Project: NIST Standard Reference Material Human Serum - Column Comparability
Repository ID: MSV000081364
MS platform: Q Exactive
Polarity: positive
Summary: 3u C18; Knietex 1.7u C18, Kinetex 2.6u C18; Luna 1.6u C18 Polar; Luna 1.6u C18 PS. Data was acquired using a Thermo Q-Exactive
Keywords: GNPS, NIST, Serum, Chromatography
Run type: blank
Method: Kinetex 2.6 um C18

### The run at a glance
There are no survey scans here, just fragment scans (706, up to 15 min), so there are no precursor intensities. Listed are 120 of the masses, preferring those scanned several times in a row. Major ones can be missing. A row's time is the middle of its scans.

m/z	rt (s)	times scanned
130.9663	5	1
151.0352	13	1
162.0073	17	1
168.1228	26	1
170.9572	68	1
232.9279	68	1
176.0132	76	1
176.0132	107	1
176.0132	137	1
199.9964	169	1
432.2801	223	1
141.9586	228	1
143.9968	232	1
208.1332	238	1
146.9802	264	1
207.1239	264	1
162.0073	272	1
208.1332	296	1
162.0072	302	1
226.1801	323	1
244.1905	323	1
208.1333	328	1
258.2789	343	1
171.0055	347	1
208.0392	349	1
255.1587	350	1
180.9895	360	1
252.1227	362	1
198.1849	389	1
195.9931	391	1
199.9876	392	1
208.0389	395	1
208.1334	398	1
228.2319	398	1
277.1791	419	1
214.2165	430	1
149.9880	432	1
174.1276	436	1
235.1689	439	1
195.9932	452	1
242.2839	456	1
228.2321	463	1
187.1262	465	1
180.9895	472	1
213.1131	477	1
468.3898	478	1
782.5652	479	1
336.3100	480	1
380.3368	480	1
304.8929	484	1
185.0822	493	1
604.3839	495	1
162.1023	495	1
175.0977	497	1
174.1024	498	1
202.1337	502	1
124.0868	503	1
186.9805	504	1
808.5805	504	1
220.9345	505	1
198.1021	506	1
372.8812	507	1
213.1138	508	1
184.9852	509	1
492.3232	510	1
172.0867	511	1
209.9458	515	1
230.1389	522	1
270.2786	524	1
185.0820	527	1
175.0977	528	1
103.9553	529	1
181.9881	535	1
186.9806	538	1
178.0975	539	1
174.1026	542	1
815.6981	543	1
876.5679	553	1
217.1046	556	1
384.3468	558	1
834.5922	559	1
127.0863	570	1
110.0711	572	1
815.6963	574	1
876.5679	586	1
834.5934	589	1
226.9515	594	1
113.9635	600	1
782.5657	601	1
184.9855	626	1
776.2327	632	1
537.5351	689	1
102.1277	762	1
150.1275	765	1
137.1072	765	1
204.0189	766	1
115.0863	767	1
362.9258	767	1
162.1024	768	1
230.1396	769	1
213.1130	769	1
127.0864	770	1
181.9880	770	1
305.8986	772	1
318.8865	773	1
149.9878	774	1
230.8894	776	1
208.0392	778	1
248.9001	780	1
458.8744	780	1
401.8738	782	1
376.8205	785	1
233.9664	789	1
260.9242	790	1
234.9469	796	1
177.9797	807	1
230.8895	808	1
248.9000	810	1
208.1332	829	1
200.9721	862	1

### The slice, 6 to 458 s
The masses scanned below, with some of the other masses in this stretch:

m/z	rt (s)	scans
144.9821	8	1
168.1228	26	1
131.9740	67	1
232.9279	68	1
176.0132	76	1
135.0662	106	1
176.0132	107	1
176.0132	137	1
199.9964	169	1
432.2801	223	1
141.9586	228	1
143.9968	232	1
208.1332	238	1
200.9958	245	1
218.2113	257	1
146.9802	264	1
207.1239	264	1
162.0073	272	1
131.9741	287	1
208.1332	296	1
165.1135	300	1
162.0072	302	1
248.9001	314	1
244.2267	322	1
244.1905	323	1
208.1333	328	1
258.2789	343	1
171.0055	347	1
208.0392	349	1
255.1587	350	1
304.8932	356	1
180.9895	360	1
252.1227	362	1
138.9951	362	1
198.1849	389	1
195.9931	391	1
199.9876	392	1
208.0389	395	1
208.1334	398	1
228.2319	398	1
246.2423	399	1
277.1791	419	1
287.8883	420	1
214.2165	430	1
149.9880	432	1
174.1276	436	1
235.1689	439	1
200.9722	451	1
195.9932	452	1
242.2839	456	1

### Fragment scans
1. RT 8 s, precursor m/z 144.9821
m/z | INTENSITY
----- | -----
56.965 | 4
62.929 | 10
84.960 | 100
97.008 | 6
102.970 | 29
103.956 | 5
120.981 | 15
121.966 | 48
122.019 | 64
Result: Reads as inorganic or metal-containing ion. Confidence 0.80.

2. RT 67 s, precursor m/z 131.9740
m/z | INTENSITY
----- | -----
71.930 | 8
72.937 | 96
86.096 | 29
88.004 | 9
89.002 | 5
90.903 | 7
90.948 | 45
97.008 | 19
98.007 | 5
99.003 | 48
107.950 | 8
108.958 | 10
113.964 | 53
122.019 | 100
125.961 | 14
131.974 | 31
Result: Reads as inorganic or metal-containing ion. Confidence 0.80.

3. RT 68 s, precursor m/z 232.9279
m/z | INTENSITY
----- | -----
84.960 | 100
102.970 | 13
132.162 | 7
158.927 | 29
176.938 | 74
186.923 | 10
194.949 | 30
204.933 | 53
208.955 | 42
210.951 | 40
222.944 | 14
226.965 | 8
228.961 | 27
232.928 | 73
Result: Reads as inorganic or metal-containing ion. Confidence 0.80.

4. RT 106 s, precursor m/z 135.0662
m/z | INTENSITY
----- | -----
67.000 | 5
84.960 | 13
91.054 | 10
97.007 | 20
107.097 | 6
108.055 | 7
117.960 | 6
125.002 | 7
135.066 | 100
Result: Neutral losses: HCN to 108.055. No formula scored well. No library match.

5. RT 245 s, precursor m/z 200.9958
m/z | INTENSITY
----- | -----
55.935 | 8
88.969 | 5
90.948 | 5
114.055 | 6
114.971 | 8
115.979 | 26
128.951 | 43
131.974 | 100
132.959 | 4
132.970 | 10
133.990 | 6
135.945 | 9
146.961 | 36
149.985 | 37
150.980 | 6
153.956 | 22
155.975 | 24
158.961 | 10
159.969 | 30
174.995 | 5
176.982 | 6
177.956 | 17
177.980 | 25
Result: Reads as inorganic or metal-containing ion. Confidence 0.80.

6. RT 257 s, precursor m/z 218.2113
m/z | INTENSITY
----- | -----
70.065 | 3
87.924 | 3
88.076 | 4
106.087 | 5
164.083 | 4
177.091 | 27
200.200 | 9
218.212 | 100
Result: The ion is C12H28NO2+.

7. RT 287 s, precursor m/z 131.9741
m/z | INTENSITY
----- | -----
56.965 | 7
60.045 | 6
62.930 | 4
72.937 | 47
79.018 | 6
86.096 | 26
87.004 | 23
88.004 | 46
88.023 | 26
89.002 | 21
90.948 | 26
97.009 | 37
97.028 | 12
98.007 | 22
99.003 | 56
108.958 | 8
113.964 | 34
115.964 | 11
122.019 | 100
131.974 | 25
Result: Reads as inorganic or metal-containing ion. Confidence 0.80.

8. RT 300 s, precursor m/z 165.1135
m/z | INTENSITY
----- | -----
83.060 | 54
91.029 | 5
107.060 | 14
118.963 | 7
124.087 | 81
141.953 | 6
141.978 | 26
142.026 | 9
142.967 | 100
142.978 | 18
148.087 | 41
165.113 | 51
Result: The ion is C8H13N4+. Confidence 0.91.
Peak formulas, by exact mass:
  83.060 C4H7N2+ (C4H6N2 lost)
  91.029 C5H3N2+ (C3H10N2 lost)
  107.060 C6H7N2+ (C2H6N2 lost)
  124.087 C6H10N3+ (C2H3N lost)
  148.087 C8H10N3+ (NH3 lost)
  165.113 C8H13N4+ precursor

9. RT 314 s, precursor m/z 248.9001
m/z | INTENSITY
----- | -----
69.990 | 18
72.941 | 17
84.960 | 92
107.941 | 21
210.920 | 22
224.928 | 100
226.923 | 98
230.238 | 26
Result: Reads as inorganic or metal-containing ion. Confidence 0.65.

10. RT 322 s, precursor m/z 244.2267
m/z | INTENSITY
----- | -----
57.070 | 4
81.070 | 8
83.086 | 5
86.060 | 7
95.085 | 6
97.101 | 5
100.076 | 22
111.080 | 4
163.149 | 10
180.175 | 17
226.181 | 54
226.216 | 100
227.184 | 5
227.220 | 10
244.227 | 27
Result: Likely formula C14H29NO2 ([M+H]+, ion C14H30NO2+). Confidence 0.84.
Peak formulas, by exact mass:
  57.070 C4H9+ (C10H21NO2 lost)
  81.070 C6H9+
  83.086 C6H11+ (C8H19NO2 lost)
  86.060 C4H8NO+ (C10H22O lost)
  95.085 C7H11+
  97.101 C7H13+ (C7H17NO2 lost)
  100.076 C5H10NO+ (C9H20O lost)
  111.080 C7H11O+
  163.149 C12H19+
  180.175 C12H22N+
  226.216 C14H28NO+ (H2O lost)
  244.227 C14H30NO2+ precursor

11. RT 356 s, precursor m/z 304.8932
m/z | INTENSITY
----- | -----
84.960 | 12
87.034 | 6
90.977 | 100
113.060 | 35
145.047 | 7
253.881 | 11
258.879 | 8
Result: Reads as inorganic or metal-containing ion. Confidence 0.80.

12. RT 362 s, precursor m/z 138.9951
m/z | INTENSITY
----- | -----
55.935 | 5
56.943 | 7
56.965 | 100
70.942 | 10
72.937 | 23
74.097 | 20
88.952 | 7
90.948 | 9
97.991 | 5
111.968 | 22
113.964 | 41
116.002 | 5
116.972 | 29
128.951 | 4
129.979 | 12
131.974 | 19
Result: Reads as inorganic or metal-containing ion. Confidence 0.80.

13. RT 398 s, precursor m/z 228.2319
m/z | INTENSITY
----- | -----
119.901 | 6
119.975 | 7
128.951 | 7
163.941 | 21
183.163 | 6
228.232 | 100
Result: Ion formula probably C14H30NO+.

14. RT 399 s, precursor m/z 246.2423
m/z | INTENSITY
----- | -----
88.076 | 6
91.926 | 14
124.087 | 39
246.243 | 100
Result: Ion formula probably C14H32NO2+.

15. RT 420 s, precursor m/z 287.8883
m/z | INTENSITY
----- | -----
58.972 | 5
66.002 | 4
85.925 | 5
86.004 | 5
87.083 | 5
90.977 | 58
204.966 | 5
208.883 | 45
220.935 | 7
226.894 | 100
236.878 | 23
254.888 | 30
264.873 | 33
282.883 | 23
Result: Reads as inorganic or metal-containing ion. Confidence 0.80.

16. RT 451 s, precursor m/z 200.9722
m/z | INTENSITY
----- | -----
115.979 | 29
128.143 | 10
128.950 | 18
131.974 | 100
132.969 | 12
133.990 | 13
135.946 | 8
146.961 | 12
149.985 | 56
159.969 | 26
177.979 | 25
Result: Reads as inorganic or metal-containing ion. Confidence 0.80.

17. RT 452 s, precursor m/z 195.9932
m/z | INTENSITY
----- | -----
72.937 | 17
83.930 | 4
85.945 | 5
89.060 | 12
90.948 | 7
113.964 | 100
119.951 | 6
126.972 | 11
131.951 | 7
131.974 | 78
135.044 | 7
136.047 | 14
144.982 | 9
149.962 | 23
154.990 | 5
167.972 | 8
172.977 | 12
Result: Reads as inorganic or metal-containing ion. Confidence 0.80.

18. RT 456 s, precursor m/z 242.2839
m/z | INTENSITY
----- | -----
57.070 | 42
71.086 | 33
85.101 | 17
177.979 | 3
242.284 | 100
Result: The ion is C16H36N+. Confidence 1.00.
Peak formulas, by exact mass:
  57.070 C4H9+ (C12H27N lost)
  71.086 C5H11+ (C11H25N lost)
  85.101 C6H13+ (C10H23N lost)
  242.284 C16H36N+ precursor

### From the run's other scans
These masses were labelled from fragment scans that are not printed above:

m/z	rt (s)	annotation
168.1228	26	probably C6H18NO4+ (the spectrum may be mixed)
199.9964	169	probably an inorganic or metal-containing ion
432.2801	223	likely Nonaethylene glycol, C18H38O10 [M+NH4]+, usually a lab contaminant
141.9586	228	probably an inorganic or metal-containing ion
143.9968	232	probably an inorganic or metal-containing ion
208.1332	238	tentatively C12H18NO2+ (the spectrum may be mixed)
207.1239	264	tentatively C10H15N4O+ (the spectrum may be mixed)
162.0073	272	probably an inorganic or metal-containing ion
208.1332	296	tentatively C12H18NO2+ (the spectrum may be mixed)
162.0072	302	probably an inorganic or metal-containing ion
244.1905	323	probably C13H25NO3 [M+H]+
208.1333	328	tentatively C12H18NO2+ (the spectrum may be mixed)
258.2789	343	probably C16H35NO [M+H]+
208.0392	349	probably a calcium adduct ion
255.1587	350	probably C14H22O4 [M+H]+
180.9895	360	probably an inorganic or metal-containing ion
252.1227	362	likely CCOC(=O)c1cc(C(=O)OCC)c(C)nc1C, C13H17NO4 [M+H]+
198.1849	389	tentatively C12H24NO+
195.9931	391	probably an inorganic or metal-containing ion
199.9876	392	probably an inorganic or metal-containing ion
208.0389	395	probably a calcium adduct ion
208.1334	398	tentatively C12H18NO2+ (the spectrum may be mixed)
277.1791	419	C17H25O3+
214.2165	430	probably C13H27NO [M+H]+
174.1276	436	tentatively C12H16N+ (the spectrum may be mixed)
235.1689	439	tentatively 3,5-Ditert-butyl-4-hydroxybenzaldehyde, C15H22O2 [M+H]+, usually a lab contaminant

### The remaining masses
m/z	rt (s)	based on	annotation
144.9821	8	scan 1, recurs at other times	probably an inorganic or metal-containing ion (perhaps background, or a peak's tail)
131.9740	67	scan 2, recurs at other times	probably an inorganic or metal-containing ion (perhaps background, or a peak's tail)
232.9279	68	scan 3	probably an inorganic or metal-containing ion
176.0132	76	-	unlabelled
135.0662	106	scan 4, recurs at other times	unlabelled (perhaps background, or a peak's tail)
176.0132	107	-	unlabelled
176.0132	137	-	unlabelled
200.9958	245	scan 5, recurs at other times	probably an inorganic or metal-containing ion (perhaps background, or a peak's tail)
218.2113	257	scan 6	probably C12H28NO2+
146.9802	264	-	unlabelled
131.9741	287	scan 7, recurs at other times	probably an inorganic or metal-containing ion (perhaps background, or a peak's tail)
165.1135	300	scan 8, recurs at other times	C8H13N4+ (perhaps background, or a peak's tail)
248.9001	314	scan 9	probably an inorganic or metal-containing ion
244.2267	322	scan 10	probably C14H29NO2 [M+H]+
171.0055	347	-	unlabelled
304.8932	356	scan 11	probably an inorganic or metal-containing ion
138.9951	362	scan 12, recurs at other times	probably an inorganic or metal-containing ion (perhaps background, or a peak's tail)
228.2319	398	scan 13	tentatively C14H30NO+
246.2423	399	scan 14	tentatively C14H32NO2+
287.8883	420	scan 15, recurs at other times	probably an inorganic or metal-containing ion (perhaps background, or a peak's tail)
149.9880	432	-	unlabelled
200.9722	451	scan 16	probably an inorganic or metal-containing ion
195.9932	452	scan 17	probably an inorganic or metal-containing ion
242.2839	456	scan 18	C16H36N+